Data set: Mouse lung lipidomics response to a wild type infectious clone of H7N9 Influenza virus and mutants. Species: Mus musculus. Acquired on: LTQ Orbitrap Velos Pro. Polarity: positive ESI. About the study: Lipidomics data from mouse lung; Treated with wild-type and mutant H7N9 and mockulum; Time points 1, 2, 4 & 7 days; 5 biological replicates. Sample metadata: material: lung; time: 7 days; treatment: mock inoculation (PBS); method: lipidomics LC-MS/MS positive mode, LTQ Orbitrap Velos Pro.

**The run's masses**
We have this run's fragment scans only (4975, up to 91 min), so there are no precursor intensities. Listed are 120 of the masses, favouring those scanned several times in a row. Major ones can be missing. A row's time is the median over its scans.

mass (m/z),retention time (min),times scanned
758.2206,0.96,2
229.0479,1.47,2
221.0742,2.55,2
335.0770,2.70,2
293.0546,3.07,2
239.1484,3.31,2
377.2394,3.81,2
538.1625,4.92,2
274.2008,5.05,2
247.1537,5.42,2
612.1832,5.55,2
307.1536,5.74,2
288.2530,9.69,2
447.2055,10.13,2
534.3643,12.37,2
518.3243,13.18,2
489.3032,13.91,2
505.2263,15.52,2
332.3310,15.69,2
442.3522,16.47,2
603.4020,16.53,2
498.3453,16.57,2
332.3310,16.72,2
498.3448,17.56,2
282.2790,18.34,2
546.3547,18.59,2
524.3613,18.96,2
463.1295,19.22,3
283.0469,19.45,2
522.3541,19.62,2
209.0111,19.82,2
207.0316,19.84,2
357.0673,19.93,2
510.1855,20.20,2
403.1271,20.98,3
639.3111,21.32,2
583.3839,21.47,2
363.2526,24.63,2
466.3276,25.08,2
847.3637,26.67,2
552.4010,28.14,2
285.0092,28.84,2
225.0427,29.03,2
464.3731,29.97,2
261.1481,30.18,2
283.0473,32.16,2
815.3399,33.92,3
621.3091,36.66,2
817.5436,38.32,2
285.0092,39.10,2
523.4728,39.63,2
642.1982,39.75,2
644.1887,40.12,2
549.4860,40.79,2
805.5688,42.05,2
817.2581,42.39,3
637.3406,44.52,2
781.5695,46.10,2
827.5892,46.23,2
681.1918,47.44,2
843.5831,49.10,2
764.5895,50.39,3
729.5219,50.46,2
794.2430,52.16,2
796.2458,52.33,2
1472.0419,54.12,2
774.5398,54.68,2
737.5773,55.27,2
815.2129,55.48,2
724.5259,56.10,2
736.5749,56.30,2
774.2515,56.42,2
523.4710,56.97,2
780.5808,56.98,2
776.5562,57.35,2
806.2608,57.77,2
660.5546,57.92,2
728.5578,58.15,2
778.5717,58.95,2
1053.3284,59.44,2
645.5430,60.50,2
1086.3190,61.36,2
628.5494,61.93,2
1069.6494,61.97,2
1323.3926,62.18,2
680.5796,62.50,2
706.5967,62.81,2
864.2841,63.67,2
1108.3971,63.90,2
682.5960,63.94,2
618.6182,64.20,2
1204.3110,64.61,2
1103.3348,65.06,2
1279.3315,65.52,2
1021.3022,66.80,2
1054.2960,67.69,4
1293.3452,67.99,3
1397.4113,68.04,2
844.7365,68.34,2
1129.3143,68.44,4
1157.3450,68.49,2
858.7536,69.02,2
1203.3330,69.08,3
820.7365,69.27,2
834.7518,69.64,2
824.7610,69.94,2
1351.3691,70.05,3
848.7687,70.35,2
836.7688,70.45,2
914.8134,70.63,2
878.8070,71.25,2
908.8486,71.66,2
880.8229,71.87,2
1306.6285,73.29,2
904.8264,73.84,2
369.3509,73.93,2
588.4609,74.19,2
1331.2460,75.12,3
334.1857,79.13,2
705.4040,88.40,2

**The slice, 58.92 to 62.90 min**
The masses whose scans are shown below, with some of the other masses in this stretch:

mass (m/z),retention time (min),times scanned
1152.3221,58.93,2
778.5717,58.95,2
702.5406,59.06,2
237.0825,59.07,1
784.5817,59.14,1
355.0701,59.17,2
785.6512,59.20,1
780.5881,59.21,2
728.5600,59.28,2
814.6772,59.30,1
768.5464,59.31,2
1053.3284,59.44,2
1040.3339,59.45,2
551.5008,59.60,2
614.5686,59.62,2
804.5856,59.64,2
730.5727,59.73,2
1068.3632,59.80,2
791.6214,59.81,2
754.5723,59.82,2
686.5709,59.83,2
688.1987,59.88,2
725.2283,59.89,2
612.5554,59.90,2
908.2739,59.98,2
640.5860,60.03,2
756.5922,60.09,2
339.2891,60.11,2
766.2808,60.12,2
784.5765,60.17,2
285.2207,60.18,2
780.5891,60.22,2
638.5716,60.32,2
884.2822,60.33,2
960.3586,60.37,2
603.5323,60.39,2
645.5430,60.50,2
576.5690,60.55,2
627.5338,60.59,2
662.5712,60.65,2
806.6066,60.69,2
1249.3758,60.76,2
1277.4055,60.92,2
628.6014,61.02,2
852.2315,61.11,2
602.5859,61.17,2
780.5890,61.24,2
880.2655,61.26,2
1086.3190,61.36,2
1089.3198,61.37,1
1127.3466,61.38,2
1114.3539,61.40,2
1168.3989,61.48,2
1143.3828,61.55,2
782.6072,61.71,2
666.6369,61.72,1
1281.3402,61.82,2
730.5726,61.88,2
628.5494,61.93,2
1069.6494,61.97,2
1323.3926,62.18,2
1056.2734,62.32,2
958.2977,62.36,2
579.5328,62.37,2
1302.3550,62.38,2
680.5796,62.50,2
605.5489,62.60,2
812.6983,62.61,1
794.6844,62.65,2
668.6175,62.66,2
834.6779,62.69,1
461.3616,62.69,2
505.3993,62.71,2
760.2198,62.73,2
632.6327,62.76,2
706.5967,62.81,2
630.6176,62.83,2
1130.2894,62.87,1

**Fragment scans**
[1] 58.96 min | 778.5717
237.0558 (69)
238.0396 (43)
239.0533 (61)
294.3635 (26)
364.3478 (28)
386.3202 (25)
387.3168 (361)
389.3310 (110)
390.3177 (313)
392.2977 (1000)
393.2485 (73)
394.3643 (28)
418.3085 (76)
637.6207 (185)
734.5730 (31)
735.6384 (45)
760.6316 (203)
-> Best ion formula, uncertain: C45H81NO7P+.

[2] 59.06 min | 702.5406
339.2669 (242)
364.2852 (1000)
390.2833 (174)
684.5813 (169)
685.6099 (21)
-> C39H77NO7P+; most likely C39H76NO7P as [M+H]+. No structure assigned. A better scan would help confirm this.
Peak assignments: 364.2852 C22H38NO3+

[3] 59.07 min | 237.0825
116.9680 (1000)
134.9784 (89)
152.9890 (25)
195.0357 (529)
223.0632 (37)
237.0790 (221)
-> Likely inorganic or metal-containing ion.

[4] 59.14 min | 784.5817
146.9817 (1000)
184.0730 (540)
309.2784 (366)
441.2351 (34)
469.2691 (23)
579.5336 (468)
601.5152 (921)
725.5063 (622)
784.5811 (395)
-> Best ion formula, uncertain: C42H84NNaO8P+.
Peak assignments: 146.9817 C2H5NaO4P+; 309.2784 C20H37O2+; 601.5152 C37H70NaO4+; 725.5063 C39H75NaO8P+ loss of C3H9N; 784.5811 precursor

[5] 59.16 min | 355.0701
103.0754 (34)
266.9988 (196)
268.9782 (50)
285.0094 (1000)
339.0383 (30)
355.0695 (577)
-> Likely siloxane background ion.

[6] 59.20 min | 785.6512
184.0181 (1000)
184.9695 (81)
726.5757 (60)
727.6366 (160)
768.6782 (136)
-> Best ion formula, uncertain: C45H90N2O6P+.

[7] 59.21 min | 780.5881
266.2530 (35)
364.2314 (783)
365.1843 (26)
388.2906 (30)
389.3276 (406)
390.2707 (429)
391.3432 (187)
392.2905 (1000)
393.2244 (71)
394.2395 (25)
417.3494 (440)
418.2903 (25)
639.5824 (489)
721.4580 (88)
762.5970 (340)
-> Best ion formula, uncertain: C45H83NO7P+.
Peak assignments: 392.2905 C20H43NO4P+; 417.3494 C24H50O3P+; 639.5824 C40H80O3P+

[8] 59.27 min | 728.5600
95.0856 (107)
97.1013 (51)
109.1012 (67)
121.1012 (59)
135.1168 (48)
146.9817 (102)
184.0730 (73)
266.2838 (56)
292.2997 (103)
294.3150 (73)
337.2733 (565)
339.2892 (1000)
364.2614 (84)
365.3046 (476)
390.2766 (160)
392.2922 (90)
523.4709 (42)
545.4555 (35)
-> C41H79NO7P+; most likely C41H78NO7P as [M+H]+. No structure assigned. A better scan would help confirm this.
Peak assignments: 95.0856 C7H11+; 97.1013 C7H13+; 109.1012 C8H13+; 121.1012 C9H13+; 135.1168 C10H15+; 184.0730 C5H15NO4P+; 266.2838 C18H36N+; 292.2997 C20H38N+; 294.3150 C20H40N+; 337.2733 C21H37O3+; 339.2892 C21H39O3+; 364.2614 C18H39NO4P+; 365.3046 C23H41O3+; 390.2766 C20H41NO4P+; 392.2922 C20H43NO4P+; 523.4709 C33H63O4+

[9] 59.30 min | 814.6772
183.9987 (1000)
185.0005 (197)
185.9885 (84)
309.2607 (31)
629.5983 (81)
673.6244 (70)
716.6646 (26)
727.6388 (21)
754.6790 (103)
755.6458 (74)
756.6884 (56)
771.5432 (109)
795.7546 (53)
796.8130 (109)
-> Best ion formula, uncertain: C46H93N3O6P+. This ion alone may not settle the call.

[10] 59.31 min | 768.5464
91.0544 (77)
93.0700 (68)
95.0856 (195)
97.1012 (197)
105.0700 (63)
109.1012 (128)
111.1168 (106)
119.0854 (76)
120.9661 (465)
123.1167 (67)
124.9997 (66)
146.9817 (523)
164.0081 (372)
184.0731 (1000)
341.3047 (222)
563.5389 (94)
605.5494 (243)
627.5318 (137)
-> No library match. Formula: undetermined. Low-mass fragments fit 123.1167 C9H15+, 119.0854 C9H11+, 111.1168 C8H15+, 109.1012 C8H13+, 105.0700 C8H9+, 97.1012 C7H13+, 95.0856 C7H11+, 93.0700 C7H9+, 91.0544 C7H7+.

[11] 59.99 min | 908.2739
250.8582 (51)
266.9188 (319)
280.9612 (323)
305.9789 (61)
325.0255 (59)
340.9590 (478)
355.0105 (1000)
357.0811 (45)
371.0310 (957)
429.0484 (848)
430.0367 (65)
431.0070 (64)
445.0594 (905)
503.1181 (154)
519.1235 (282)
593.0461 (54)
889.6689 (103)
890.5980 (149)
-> Likely siloxane background ion. A better scan would help confirm this.

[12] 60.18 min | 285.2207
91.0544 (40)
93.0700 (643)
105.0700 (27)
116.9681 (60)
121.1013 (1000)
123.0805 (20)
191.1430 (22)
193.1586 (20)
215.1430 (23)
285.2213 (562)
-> The ion is C20H29O+.
Peak assignments: 91.0544 C7H7+; 93.0700 C7H9+; 121.1013 C9H13+; 285.2213 precursor

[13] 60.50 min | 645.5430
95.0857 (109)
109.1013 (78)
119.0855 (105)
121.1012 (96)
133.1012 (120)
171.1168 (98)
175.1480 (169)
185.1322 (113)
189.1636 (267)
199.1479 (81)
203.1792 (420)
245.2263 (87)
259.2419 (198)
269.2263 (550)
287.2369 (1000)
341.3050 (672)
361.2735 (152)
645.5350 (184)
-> C41H73O5+; most likely C41H72O5 as [M+H]+. No structure assigned.
Peak assignments: 95.0857 C7H11+; 109.1013 C8H13+; 119.0855 C9H11+; 121.1012 C9H13+; 133.1012 C10H13+; 171.1168 C13H15+; 175.1480 C13H19+; 185.1322 C14H17+; 189.1636 C14H21+; 199.1479 C15H19+; 203.1792 C15H23+; 245.2263 C18H29+; 259.2419 C19H31+; 269.2263 C20H29+; 287.2369 C20H31O+; 341.3050 C21H41O3+; 361.2735 C23H37O3+

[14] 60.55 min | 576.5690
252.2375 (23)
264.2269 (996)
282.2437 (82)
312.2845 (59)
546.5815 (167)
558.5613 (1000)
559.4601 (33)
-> A weak lead: Cer 38:1;O2, C38H75NO3, [M+H-H2O]+. Much of the strong signal is not assigned to this ion.

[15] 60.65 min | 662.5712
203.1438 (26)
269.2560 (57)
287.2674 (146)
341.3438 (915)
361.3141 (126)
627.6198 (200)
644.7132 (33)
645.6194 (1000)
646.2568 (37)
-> The ion is C41H76NO5+. A better scan would help confirm this. Much of the strong signal is not assigned to this ion.

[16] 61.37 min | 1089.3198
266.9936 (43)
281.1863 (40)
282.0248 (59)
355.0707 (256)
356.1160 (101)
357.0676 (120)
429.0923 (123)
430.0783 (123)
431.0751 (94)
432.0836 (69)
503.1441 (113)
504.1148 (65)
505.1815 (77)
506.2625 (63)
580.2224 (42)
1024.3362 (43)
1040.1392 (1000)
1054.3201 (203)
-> Best ion formula, uncertain: C54H57O24+. Much of the strong signal is not assigned to this ion.

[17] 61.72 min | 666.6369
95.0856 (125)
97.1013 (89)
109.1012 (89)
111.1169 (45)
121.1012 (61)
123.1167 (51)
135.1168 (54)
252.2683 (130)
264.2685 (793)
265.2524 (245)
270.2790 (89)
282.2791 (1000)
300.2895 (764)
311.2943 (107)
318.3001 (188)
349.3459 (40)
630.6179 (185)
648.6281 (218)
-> C42H84NO4+; most likely C42H83NO4 as [M+H]+. No structure assigned.
Peak assignments: 95.0856 C7H11+; 97.1013 C7H13+; 109.1012 C8H13+; 111.1169 C8H15+; 121.1012 C9H13+; 123.1167 C9H15+; 135.1168 C10H15+; 252.2683 C17H34N+; 264.2685 C18H34N+; 265.2524 C18H33O+; 270.2790 C17H36NO+; 282.2791 C18H36NO+; 300.2895 C18H38NO2+; 311.2943 C20H39O2+; 318.3001 C18H40NO3+; 349.3459 C24H45O+; 630.6179 C42H80NO2+ loss of 2 H2O; 648.6281 C42H82NO3+ loss of H2O

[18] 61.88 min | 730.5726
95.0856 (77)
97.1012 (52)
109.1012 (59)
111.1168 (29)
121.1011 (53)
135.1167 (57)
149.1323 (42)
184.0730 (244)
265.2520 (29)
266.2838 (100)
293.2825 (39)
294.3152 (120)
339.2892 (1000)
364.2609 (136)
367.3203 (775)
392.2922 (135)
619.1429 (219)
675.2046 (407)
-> The ion is C41H81NO7P+.
Peak assignments: 95.0856 C7H11+; 97.1012 C7H13+; 109.1012 C8H13+; 121.1011 C9H13+; 135.1167 C10H15+; 149.1323 C11H17+; 184.0730 C5H15NO4P+; 266.2838 C18H36N+; 294.3152 C20H40N+; 339.2892 C21H39O3+; 364.2609 C18H39NO4P+; 367.3203 C23H43O3+; 392.2922 C20H43NO4P+

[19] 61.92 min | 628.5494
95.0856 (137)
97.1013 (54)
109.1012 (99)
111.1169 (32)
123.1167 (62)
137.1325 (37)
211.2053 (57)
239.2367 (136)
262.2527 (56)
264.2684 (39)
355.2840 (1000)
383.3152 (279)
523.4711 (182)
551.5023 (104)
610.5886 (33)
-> C37H74NO6+; most likely C37H70O6 as [M+NH4]+. No structure assigned.
Peak assignments: 95.0856 C7H11+; 97.1013 C7H13+; 109.1012 C8H13+; 123.1167 C9H15+; 211.2053 C14H27O+; 239.2367 C16H31O+; 262.2527 C18H32N+; 355.2840 C21H39O4+; 383.3152 C23H43O4+; 523.4711 C33H63O4+; 551.5023 C35H67O4+ loss of C2H7NO2

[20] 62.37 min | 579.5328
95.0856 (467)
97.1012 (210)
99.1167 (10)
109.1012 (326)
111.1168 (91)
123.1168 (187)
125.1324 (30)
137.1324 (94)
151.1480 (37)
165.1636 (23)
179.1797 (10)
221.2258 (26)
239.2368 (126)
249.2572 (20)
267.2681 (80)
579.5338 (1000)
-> The ion is C37H71O4+. Class: Glycerolipids.
Peak assignments: 95.0856 C7H11+; 97.1012 C7H13+; 109.1012 C8H13+; 111.1168 C8H15+; 123.1168 C9H15+; 125.1324 C9H17+; 137.1324 C10H17+; 151.1480 C11H19+; 165.1636 C12H21+; 221.2258 C16H29+; 239.2368 C16H31O+; 249.2572 C18H33+; 267.2681 C18H35O+; 579.5338 precursor

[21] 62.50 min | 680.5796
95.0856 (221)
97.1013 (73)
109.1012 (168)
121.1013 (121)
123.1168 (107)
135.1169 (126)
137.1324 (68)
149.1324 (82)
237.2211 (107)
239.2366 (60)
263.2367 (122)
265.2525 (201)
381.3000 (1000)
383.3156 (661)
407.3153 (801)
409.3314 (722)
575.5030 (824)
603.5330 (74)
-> Level 3: TG 38:2 | C41H74O6 | [M+NH4]+.
Peak assignments: 95.0856 C7H11+; 97.1013 C7H13+; 109.1012 C8H13+; 121.1013 C9H13+; 123.1168 C9H15+; 135.1169 C10H15+; 137.1324 C10H17+; 149.1324 C11H17+; 237.2211 C16H29O+; 239.2366 C16H31O+; 263.2367 C18H31O+; 265.2525 C18H33O+; 381.3000 C23H41O4+; 383.3156 C23H43O4+; 407.3153 C25H43O4+; 409.3314 C25H45O4+; 575.5030 C37H67O4+; 603.5330 C39H71O4+ loss of C2H7NO2

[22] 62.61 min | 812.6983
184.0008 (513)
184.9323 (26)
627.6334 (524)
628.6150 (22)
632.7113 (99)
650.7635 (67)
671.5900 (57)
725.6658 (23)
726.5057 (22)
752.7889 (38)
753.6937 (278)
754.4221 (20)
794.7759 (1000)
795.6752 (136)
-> Best ion formula, uncertain: C48H94NO8+.
Peak assignments: 184.0008 C7H4O6+•; 627.6334 C43H81NO+•; 753.6937 C47H93O6+ loss of CHNO2

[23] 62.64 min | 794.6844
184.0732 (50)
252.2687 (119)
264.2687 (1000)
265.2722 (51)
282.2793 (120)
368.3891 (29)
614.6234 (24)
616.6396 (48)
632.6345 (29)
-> C48H92NO7+; most likely C48H93NO8 as [M+H-H2O]+. No structure assigned.
Peak assignments: 252.2687 C17H34N+; 264.2687 C18H34N+; 282.2793 C18H36NO+; 616.6396 C42H82NO+

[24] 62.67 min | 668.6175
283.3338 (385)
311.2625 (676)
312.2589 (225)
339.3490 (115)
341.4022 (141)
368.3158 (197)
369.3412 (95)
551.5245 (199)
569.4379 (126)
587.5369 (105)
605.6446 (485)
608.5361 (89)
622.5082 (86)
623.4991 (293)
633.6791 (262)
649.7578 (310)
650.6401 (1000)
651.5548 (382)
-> Best ion formula, uncertain: C41H82NO5+.

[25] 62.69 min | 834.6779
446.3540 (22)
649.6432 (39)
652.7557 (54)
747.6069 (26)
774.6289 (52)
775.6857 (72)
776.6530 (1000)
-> Probably HexCer 42:1;O2, C48H93NO8, as [M+Na]+. This ion alone may not settle the call.

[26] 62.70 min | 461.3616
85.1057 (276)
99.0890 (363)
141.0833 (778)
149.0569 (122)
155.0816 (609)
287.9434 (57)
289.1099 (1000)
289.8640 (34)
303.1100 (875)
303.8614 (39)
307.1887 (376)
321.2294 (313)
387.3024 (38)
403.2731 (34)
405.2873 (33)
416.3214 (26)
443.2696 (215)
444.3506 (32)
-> The ion is C29H49O4+. A better scan would help confirm this. Much of the strong signal is not assigned to this ion.

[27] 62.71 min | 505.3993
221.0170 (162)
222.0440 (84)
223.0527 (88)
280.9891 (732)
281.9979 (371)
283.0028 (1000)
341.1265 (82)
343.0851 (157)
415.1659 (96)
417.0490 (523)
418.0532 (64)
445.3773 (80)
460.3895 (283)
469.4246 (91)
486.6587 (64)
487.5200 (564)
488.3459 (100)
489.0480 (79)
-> Likely siloxane background ion. A better scan would help confirm this.

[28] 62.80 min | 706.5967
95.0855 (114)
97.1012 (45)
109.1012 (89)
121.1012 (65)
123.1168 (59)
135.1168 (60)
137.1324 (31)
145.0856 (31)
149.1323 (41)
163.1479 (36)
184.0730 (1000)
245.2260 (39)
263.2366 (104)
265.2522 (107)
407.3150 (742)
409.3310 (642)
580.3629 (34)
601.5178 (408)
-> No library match. Formula: undetermined. Low-mass fragments fit 135.1168 C10H15+, 123.1168 C9H15+, 121.1012 C9H13+, 109.1012 C8H13+, 95.0855 C7H11+.

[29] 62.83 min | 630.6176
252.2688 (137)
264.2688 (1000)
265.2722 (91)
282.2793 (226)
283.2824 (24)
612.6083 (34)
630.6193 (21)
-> Level 3: Cer 18:1;O2/24:1 | C42H81NO3 | [M+H-H2O]+.
Peak assignments: 252.2688 C17H34N+; 264.2688 C18H34N+; 282.2793 C18H36NO+; 630.6193 precursor

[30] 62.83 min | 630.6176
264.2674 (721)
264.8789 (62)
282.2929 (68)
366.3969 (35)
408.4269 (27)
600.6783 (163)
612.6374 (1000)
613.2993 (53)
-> Cer 18:1;O2/24:1, C42H81NO3, [M+H-H2O]+; ceramide by its class-specific fragments. Double-bond positions are not determined.
Peak assignments: 264.2674 C18H34N+

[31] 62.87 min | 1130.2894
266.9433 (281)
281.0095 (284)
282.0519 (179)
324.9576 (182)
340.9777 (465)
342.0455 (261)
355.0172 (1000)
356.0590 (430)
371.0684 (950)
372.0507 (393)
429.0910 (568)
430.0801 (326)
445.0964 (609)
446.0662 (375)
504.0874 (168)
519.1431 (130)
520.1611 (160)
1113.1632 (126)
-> Likely siloxane background ion. A better scan would help confirm this.

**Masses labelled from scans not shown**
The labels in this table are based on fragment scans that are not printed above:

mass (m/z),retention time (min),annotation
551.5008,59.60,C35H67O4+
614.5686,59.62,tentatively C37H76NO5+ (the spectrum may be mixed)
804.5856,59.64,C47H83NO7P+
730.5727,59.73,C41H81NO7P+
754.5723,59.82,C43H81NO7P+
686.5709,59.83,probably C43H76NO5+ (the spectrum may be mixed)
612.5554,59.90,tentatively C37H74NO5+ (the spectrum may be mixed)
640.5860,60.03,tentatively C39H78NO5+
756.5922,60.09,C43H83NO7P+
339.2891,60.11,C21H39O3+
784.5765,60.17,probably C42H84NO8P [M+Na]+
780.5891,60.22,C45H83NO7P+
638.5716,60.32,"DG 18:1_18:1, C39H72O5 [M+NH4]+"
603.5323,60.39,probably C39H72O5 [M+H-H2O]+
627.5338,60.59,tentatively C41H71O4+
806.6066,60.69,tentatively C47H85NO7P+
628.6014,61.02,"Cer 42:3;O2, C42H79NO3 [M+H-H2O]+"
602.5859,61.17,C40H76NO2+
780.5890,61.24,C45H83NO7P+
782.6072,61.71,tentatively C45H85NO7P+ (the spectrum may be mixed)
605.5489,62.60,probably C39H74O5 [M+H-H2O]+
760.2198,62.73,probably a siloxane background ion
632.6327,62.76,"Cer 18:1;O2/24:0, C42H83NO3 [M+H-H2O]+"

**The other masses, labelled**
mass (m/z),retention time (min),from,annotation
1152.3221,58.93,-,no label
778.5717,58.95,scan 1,tentatively C45H81NO7P+
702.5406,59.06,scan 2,probably C39H76NO7P [M+H]+
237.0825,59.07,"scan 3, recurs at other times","probably an inorganic or metal-containing ion (perhaps background, or a peak's tail)"
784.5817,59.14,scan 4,tentatively C42H84NNaO8P+
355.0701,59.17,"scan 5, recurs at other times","probably a siloxane background ion (perhaps background, or a peak's tail)"
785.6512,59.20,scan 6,tentatively C45H90N2O6P+
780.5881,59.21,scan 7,tentatively C45H83NO7P+
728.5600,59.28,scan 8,probably C41H78NO7P [M+H]+
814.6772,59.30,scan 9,tentatively C46H93N3O6P+
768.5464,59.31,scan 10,no label
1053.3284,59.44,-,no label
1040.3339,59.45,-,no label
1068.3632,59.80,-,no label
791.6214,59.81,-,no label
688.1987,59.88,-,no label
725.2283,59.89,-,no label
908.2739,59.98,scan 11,probably a siloxane background ion
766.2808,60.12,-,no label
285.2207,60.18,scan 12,C20H29O+
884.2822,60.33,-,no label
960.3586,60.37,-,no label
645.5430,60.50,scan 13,probably C41H72O5 [M+H]+
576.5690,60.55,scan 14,"tentatively Cer 38:1;O2, C38H75NO3 [M+H-H2O]+ (the spectrum may be mixed)"
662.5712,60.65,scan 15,probably C41H76NO5+ (the spectrum may be mixed)
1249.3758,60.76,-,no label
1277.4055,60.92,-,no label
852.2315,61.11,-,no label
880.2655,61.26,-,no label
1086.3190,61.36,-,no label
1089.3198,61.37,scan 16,tentatively C54H57O24+ (the spectrum may be mixed)
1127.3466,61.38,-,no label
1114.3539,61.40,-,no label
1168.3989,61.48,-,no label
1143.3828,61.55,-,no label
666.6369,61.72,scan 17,probably C42H83NO4 [M+H]+
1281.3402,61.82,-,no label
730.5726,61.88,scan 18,C41H81NO7P+
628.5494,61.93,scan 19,probably C37H70O6 [M+NH4]+
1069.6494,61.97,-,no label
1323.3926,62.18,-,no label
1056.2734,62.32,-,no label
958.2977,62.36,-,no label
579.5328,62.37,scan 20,C37H71O4+
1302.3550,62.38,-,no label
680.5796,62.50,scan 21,"TG 38:2, C41H74O6 [M+NH4]+"
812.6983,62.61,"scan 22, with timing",probably [M+H]+ of the molecule that gives 834.6779 (likely HexCer 42:1;O2)
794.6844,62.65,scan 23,probably C48H93NO8 [M+H-H2O]+
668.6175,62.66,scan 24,tentatively C41H82NO5+
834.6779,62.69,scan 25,"likely HexCer 42:1;O2, C48H93NO8 [M+Na]+"
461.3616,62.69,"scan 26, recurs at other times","probably C29H49O4+ (the spectrum may be mixed) (perhaps background, or a peak's tail)"
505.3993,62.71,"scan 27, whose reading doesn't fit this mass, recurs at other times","no label (perhaps background, or a peak's tail)"
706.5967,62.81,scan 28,no label
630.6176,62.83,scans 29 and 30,"Cer 18:1;O2/24:1, C42H81NO3 [M+H-H2O]+"
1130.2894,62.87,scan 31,probably a siloxane background ion

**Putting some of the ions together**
- At 62.69 min, 2 masses probably come from one molecule, likely HexCer 42:1;O2 (C48H93NO8): 834.6779 [M+Na]+ and 812.6983 [M+H]+.